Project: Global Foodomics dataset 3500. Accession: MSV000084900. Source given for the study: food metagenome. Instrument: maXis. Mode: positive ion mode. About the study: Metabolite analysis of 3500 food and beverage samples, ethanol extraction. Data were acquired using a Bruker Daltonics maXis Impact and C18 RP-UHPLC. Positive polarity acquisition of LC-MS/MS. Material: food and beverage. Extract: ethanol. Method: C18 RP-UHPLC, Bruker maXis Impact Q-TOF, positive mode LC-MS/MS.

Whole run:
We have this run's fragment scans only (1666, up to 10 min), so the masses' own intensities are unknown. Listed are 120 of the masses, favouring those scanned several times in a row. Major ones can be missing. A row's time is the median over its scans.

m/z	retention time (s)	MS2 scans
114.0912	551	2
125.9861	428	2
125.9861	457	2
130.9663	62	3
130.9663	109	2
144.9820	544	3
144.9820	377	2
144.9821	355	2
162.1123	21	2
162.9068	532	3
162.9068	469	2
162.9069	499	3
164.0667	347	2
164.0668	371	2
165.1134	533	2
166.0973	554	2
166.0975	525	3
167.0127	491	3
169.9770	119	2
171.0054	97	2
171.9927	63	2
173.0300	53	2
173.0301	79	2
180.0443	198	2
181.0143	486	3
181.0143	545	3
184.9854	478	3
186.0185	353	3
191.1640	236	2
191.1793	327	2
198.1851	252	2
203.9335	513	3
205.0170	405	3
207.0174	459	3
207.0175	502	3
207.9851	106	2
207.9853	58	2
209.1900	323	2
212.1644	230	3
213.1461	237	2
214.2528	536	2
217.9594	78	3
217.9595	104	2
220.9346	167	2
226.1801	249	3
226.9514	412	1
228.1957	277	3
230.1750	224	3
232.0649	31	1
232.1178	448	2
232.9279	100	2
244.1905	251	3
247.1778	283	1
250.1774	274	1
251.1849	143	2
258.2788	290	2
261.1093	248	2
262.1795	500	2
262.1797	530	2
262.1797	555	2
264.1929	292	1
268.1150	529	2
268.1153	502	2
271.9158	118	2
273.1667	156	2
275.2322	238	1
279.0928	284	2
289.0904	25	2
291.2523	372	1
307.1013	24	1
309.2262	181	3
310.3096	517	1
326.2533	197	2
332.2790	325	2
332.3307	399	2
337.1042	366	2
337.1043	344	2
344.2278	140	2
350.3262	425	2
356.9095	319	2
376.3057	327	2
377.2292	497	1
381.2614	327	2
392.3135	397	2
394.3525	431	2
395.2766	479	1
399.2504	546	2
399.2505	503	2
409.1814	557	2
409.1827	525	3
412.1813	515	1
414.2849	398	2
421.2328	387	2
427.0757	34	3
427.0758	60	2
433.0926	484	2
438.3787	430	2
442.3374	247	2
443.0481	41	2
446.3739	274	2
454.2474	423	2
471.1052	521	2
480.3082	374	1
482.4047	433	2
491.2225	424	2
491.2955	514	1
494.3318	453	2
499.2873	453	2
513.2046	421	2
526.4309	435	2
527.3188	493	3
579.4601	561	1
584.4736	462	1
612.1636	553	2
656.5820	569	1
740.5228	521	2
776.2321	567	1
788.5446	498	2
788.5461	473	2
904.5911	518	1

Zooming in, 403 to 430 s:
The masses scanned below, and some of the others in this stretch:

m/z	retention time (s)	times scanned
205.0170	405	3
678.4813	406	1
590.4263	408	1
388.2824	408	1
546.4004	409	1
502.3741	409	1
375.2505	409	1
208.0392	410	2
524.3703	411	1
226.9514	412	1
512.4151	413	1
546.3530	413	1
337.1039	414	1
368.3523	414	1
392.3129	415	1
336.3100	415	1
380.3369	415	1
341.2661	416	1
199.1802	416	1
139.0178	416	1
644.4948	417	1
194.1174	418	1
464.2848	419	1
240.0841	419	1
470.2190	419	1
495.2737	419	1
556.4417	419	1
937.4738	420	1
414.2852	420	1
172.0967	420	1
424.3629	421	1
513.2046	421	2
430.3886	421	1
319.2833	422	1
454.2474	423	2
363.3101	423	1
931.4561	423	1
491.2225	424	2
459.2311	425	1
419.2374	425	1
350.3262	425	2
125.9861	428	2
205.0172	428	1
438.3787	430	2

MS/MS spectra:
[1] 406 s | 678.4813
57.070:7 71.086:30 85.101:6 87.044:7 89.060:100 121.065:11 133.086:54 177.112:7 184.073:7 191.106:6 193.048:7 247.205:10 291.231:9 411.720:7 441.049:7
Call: C35H68NO11+; most likely C35H64O11 as [M+NH4]+. No structure assigned. Confidence 0.97. Likely class: Phenol ethers.
Ranked candidates for C35H64O11 [M+NH4]+:
CCCCCCCCCc1ccc(OCCOCCOCCOCCOCCOCCOCCOCCOCCOCCO)cc1 (0.29)
CCCCCCC(C)(C)c1ccc(OCCOCCOCCOCCOCCOCCOCCOCCOCCOCCO)cc1 (0.14)
CC(C)C(C)CC(C)(C)c1ccc(OCCOCCOCCOCCOCCOCCOCCOCCOCCOCCO)cc1 (0.06)
CC(C)CCCCCCc1ccc(OCCOCCOCCOCCOCCOCCOCCOCCOCCOCCO)cc1 (0.03)
none of these (0.48)
Fragment ions:
57.070 C4H9+
71.086 C5H11+
85.101 C6H13+
87.044 C4H7O2+
89.060 C4H9O2+
121.065 C8H9O+
133.086 C6H13O3+
177.112 C8H17O4+
191.106 C12H15O2+
247.205 C17H27O+
291.231 C19H31O2+

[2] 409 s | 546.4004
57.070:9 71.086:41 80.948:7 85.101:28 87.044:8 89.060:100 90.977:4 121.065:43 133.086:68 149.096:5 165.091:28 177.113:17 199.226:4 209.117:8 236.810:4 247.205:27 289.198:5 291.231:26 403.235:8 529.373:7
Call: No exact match. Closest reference: Nonoxynol-9, CCCCCCCCCc1ccc(OCCOCCOCCOCCOCCOCCOCCOCCOCCO)cc1 ([M+NH4]+ 634.4525), shifted by -88.0524 (-C4H8O2). 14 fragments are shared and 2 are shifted. So [M+NH4]+ of C29H52O8. The link is tentative.
Fragment ions:
57.070 C4H9+
71.086 C5H11+
85.101 C6H13+
87.044 C4H7O2+
121.065 C8H9O+
149.096 C10H13O+
165.091 C10H13O2+
209.117 C12H17O3+
247.205 C17H27O+
291.231 C19H31O2+
529.373 C29H53O8+

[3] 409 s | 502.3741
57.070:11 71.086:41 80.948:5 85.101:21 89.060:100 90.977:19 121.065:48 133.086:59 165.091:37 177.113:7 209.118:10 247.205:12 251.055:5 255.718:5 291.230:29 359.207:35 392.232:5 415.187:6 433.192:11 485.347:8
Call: [M+NH4]+ of C27H48O7; a weak lead is CCCCCCCCCc1ccc(OCCOCCOCCOCCOCCOCCO)cc1 or something close to it. Confidence 0.52. Likely class: Phenol ethers.
Ranked candidates for C27H48O7 [M+NH4]+:
CCCCCCCCCc1ccc(OCCOCCOCCOCCOCCOCCO)cc1 (0.41)
CCCCCCC(C)(C)c1ccc(OCCOCCOCCOCCOCCOCCO)cc1 (0.15)
CCCCCCCCCc1ccccc1OCCOCCOCCOCCOCCOCCO (0.05)
none of these (0.39)
Fragment ions:
57.070 C4H9+
71.086 C5H11+
85.101 C6H13+
121.065 C8H9O+
165.091 C10H13O2+
209.118 C12H17O3+
247.205 C17H27O+
359.207 C18H31O7+
485.347 C27H49O7+

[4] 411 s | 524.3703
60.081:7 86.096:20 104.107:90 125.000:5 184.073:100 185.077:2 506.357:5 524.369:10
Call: [M+H]+ of LPC 18:0, C26H54NO7P (rule-based lipid annotation).
Fragment ions:
60.081 C3H10N+
86.096 C5H12N+
104.107 C5H14NO+
125.000 C2H6O4P+
184.073 C5H15NO4P+
524.369 C26H55NO7P+ precursor

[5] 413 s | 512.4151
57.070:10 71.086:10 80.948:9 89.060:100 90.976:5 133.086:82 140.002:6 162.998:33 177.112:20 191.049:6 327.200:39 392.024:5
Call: C26H58NO8+; most likely C26H54O8 as [M+NH4]+. No structure assigned. Confidence 0.91.
Ranked candidates for C26H54O8 [M+NH4]+:
Dodecylheptaglycol, CCCCCCCCCCCCOCCOCCOCCOCCOCCOCCOCCO (0.32)
CCCCCCCCCCC(C)OCCOCCOCCOCCOCCOCCOCCO (in silico) (0.04)
none of these (0.64)
Fragment ions:
57.070 C4H9+
71.086 C5H11+
89.060 C4H9O2+
133.086 C6H13O3+
177.112 C8H17O4+
327.200 C14H31O8+

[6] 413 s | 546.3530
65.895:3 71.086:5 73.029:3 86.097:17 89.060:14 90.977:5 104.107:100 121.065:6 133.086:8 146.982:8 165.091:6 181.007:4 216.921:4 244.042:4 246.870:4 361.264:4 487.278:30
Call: Elutes with scan 4, and together they fit one molecule, C26H54NO7P, as [M+H]+ there and [M+Na]+ here. LPC 18:0, C26H54NO7P, [M+Na]+ (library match). Branching and the place of the chain on the backbone are not determined. Belongs to lysophosphatidylcholine.
Fragment ions:
86.097 C5H12N+
104.107 C5H14NO+
121.065 C8H9O+
146.982 C2H5NaO4P+
487.278 C23H45NaO7P+

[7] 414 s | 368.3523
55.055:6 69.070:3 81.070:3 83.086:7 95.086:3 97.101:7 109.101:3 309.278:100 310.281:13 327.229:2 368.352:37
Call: A weak lead: FA 18:1 ester of choline, C23H46NO2, [M]+. Confidence 0.65.
Fragment ions:
55.055 C4H7+
83.086 C6H11+
97.101 C7H13+
309.278 C20H37O2+
368.352 C23H46NO2+ precursor

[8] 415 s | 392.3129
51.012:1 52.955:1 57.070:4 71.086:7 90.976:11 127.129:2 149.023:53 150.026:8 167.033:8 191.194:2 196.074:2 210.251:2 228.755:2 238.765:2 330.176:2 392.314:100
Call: Low-mass fragments fit 71.086 C5H11+, 57.070 C4H9+.

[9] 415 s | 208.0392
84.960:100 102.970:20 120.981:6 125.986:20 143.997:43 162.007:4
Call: Probably not a sample metabolite as such: calcium adduct ion, CaC7H10N3O2+. Confidence 0.80.

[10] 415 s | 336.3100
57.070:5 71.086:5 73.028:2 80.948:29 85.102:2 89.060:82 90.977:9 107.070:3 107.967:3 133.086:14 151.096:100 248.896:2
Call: Likely Triethylene Glycol Monododecyl Ether, CCCCCCCCCCCCOCCOCCOCCO or a close isomer (C18H38O4, [M+NH4]+). Confidence 0.78. Likely class: Organooxygen compounds.
Fragment ions:
57.070 C4H9+
71.086 C5H11+
151.096 C6H15O4+

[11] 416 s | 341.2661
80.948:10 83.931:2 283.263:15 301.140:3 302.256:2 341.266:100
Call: Appears at about the same time as scan 10, and the two masses fit one molecule, C18H38O4, as [M+NH4]+ there and [M+Na]+ here. That would make the ion C18H38NaO4+.

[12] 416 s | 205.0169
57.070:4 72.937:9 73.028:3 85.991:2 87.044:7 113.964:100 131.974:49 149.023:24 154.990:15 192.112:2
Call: Likely inorganic or metal-containing ion. Confidence 0.80.

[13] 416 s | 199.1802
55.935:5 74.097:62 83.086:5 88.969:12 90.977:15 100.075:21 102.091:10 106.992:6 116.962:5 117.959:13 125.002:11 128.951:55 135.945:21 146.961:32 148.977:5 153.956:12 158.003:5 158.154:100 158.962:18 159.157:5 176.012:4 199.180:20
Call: Best ion formula, uncertain: C11H23N2O+. Confidence 0.64.
Fragment ions:
74.097 C4H12N+
83.086 C6H11+
100.075 C5H10NO+
102.091 C5H12NO+
158.154 C9H20NO+
199.180 C11H23N2O+ precursor

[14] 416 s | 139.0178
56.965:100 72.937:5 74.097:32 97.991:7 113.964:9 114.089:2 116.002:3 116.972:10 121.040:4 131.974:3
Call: Likely inorganic or metal-containing ion. Confidence 0.80.

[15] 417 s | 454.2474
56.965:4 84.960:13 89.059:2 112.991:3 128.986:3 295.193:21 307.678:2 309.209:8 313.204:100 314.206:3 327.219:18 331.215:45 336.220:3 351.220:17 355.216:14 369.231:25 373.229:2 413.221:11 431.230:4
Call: Unknown.

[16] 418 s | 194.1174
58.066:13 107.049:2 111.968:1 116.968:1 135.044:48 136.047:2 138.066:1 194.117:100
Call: Tentatively (4-carboxyphenyl)methyl-trimethylazanium, C[N+](C)(C)Cc1ccc(C(=O)O)cc1 (C11H16NO2, [M]+). Confidence 0.58.
Ranked candidates for C11H16NO2 [M]+:
(4-carboxyphenyl)methyl-trimethylazanium, C[N+](C)(C)Cc1ccc(C(=O)O)cc1 (0.58)
(3-carboxyphenyl)methyl-trimethylazanium, C[N+](C)(C)Cc1cccc(C(=O)O)c1 (0.06)
none of these (0.36)
Fragment ions:
58.066 C3H8N+
107.049 C7H7O+
135.044 C8H7O2+
194.117 C11H16NO2+ precursor

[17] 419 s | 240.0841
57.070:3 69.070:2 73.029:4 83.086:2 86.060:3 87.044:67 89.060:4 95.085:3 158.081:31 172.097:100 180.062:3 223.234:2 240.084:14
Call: Best ion formula, uncertain: C9H15NNaO5+. Another ion of the same compound would help confirm this. Confidence 0.68.
Fragment ions:
73.029 C3H5O2+
87.044 C4H7O2+
89.060 C4H9O2+
158.081 C7H12NO3+
172.097 C8H14NO3+
240.084 C9H15NNaO5+ precursor

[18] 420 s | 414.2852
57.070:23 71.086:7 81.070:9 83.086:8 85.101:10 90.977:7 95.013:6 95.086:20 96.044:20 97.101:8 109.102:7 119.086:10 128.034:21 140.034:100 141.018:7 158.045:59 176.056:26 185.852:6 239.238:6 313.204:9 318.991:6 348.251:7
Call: C22H40NO6+; most likely C22H39NO6 as [M+H]+. No structure assigned. Confidence 0.76.
Fragment ions:
57.070 C4H9+
71.086 C5H11+
81.070 C6H9+
83.086 C6H11+
85.101 C6H13+
95.013 C5H3O2+
95.086 C7H11+
96.044 C5H6NO+
97.101 C7H13+
109.102 C8H13+
119.086 C9H11+
128.034 C5H6NO3+
140.034 C6H6NO3+
141.018 C6H5O4+
158.045 C6H8NO4+
176.056 C6H10NO5+

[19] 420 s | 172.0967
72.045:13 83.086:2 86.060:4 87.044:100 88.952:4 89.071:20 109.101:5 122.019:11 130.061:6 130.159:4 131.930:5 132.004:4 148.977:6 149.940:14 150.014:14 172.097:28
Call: Best ion formula, uncertain: C8H14NO3+. Confidence 0.72.
Fragment ions:
72.045 C3H6NO+
86.060 C4H8NO+
87.044 C4H7O2+
172.097 C8H14NO3+ precursor

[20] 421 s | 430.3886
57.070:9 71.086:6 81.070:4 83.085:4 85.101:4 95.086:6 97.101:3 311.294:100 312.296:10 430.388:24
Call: Ion formula C25H52NO4+; adduct and structure open. Confidence 0.93. Likely class: Fatty Acyls.
Fragment ions:
57.070 C4H9+
71.086 C5H11+
81.070 C6H9+
95.086 C7H11+
311.294 C20H39O2+
430.388 C25H52NO4+ precursor

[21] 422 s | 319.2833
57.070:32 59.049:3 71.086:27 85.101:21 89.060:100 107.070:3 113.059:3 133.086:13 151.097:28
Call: Putatively Triethylene Glycol Monododecyl Ether (C18H38O4, [M+H]+): CCCCCCCCCCCCOCCOCCOCCO Chain isomers are possible.
Fragment ions:
57.070 C4H9+
71.086 C5H11+
85.101 C6H13+
107.070 C4H11O3+
151.097 C6H15O4+

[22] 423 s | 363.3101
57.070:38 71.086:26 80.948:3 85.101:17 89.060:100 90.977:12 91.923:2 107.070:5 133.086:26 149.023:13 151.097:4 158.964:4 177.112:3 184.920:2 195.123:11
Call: C20H42O5, [M+H]+: 3,6,9,12-Tetraoxatetracosan-1-ol or an isomer (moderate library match). CCCCCCCCCCCCOCCOCCOCCOCCO Branching and double-bond position are not determined by this spectrum.
Fragment ions:
57.070 C4H9+
71.086 C5H11+
85.101 C6H13+
107.070 C4H11O3+
151.097 C6H15O4+
195.123 C8H19O5+

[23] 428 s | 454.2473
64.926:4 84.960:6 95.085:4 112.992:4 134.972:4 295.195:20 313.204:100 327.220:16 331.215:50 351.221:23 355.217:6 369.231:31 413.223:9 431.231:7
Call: Tentative formulas, best first: C20H42NO6P2+ 0.36.

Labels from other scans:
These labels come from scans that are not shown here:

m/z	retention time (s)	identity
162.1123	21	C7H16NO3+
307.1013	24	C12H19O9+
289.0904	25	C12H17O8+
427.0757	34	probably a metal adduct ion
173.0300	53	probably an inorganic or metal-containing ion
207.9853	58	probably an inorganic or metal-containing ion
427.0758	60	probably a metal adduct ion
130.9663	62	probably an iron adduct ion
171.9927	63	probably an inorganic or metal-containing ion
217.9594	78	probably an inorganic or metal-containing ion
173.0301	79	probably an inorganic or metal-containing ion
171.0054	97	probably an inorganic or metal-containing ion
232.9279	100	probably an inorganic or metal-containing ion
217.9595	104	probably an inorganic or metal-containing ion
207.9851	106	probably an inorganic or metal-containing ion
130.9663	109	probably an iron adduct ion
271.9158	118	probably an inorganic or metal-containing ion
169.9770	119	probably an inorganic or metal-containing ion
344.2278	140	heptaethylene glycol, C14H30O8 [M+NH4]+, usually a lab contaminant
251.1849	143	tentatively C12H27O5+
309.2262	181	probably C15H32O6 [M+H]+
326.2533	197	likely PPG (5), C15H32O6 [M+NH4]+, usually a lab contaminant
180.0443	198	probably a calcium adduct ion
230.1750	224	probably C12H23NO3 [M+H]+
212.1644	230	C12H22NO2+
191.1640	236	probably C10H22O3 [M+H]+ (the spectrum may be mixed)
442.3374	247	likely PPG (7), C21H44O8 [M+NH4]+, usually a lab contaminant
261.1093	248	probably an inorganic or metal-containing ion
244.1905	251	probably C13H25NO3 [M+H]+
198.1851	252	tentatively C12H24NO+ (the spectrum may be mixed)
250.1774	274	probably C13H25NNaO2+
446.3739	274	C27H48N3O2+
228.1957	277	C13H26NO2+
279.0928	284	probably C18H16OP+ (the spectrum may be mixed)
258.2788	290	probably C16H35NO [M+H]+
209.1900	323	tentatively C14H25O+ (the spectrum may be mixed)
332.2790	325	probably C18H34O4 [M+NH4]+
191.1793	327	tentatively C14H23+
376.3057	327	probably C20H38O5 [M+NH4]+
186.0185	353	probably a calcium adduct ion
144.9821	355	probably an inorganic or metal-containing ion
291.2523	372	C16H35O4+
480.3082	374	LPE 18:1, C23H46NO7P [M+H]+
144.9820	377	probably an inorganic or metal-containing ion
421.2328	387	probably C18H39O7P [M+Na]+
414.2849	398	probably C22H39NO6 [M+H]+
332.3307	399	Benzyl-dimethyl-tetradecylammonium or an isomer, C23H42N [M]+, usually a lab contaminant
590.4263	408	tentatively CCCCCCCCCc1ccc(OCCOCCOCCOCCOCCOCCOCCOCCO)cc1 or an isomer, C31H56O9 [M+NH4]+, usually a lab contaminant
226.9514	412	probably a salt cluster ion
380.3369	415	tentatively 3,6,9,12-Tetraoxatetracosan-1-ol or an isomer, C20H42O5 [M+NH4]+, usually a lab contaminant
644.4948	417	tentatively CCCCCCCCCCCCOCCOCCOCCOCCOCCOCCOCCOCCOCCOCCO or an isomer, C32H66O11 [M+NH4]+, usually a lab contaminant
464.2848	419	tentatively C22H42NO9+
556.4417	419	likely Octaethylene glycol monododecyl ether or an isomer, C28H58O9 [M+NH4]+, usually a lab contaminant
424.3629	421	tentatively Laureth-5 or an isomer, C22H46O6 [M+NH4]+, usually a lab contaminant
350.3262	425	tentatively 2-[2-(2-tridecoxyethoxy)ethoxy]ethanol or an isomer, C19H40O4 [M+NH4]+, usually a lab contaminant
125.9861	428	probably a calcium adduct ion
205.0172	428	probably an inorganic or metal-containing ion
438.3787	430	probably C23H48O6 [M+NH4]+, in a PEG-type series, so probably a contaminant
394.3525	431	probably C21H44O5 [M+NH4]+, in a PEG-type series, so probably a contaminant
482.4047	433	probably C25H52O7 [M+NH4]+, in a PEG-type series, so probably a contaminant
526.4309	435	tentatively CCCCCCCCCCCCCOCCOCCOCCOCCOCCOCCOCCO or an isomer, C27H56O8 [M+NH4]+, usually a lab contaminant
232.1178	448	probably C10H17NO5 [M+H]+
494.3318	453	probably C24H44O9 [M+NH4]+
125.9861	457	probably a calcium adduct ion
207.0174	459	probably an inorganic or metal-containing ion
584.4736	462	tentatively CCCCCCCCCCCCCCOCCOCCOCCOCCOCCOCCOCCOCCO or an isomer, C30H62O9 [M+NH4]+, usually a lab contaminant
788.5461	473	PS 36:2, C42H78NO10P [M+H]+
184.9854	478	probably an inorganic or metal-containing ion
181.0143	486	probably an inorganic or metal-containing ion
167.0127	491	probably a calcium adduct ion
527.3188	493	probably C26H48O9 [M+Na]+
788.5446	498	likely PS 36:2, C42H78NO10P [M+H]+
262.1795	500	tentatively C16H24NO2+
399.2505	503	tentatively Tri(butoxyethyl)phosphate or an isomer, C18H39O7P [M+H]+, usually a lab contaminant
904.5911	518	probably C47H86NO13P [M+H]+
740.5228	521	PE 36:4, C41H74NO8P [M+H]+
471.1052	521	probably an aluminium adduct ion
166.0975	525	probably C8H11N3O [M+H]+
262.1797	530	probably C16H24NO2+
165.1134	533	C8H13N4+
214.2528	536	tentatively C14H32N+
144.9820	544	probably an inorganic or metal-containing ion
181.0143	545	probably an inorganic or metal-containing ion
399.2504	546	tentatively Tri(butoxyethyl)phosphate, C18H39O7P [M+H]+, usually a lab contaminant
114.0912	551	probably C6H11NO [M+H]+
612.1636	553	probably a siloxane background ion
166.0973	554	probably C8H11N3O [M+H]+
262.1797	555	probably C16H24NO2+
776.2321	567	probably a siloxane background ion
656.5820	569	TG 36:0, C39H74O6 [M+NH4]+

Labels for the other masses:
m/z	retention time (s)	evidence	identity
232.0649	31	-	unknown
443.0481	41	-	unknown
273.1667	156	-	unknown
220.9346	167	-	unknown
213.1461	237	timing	probably [M+Na]+ of the molecule that gives 191.1640 (C10H22O3)
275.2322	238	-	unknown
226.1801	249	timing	probably [M+H-H2O]+ of the molecule that gives 244.1905 (C13H25NO3)
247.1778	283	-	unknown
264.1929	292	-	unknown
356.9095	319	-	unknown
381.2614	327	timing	probably [M+Na]+ of the molecule that gives 376.3057 (C20H38O5)
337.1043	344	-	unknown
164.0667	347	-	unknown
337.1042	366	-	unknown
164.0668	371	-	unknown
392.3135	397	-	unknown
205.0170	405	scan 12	probably an inorganic or metal-containing ion
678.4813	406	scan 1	probably C35H64O11 [M+NH4]+
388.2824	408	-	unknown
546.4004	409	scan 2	probably C29H52O8 [M+NH4]+
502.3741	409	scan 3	tentatively CCCCCCCCCc1ccc(OCCOCCOCCOCCOCCOCCO)cc1 or an isomer, C27H48O7 [M+NH4]+, usually a lab contaminant
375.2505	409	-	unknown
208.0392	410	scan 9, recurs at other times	probably a calcium adduct ion (perhaps background, or a peak's tail)
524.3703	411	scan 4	LPC 18:0, C26H54NO7P [M+H]+
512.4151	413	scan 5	probably C26H54O8 [M+NH4]+
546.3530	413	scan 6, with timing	probably [M+Na]+ of the molecule that gives 524.3703 (LPC 18:0)
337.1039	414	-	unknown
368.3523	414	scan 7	tentatively FA 18:1 ester of choline, C23H46NO2 [M]+
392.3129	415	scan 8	unknown
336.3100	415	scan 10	likely Triethylene Glycol Monododecyl Ether or an isomer, C18H38O4 [M+NH4]+, usually a lab contaminant
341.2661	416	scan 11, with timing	probably [M+Na]+ of the molecule that gives 336.3100 (likely Triethylene Glycol Monododecyl Ether or an isomer), usually a lab contaminant
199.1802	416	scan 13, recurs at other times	tentatively C11H23N2O+ (perhaps background, or a peak's tail)
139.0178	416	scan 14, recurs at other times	probably an inorganic or metal-containing ion (perhaps background, or a peak's tail)
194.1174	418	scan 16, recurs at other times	tentatively (4-carboxyphenyl)methyl-trimethylazanium, C11H16NO2 [M]+, usually a lab contaminant (perhaps background, or a peak's tail)
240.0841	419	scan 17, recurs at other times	tentatively C9H15NNaO5+ (perhaps background, or a peak's tail)
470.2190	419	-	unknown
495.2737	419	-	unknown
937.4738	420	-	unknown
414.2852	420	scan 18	probably C22H39NO6 [M+H]+
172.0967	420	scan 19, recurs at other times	tentatively C8H14NO3+ (perhaps background, or a peak's tail)
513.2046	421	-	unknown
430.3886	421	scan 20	C25H52NO4+
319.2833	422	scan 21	putatively Triethylene Glycol Monododecyl Ether or an isomer, C18H38O4 [M+H]+, usually a lab contaminant
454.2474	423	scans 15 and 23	unknown
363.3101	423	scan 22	tentatively 3,6,9,12-Tetraoxatetracosan-1-ol or an isomer, C20H42O5 [M+H]+, usually a lab contaminant
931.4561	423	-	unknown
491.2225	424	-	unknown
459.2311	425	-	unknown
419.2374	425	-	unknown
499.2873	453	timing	probably [M+Na]+ of the molecule that gives 494.3318 (C24H44O9)
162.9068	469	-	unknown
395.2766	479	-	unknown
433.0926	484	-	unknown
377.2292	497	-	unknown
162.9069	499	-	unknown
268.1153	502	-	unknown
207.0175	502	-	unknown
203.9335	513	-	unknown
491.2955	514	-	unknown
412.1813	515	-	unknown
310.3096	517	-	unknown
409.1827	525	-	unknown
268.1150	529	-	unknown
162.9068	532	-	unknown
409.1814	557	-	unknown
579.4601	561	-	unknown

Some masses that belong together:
- At 236 s, 2 masses probably come from one molecule, C10H22O3: 191.1640 [M+H]+ and 213.1461 [M+Na]+.
- At 251 s, 2 masses probably come from one molecule, C13H25NO3: 244.1905 [M+H]+ and 226.1801 [M+H-H2O]+.
- At 327 s, 2 masses probably come from one molecule, C20H38O5: 376.3057 [M+NH4]+ and 381.2614 [M+Na]+.
- At 411 s, 2 masses probably come from one molecule, LPC 18:0 (C26H54NO7P): 524.3703 [M+H]+ and 546.3530 [M+Na]+.
- At 415 s, 2 masses probably come from one molecule, likely Triethylene Glycol Monododecyl Ether or an isomer (C18H38O4), usually a lab contaminant: 336.3100 [M+NH4]+ and 341.2661 [M+Na]+.
- At 453 s, 2 masses probably come from one molecule, C24H44O9: 494.3318 [M+NH4]+ and 499.2873 [M+Na]+.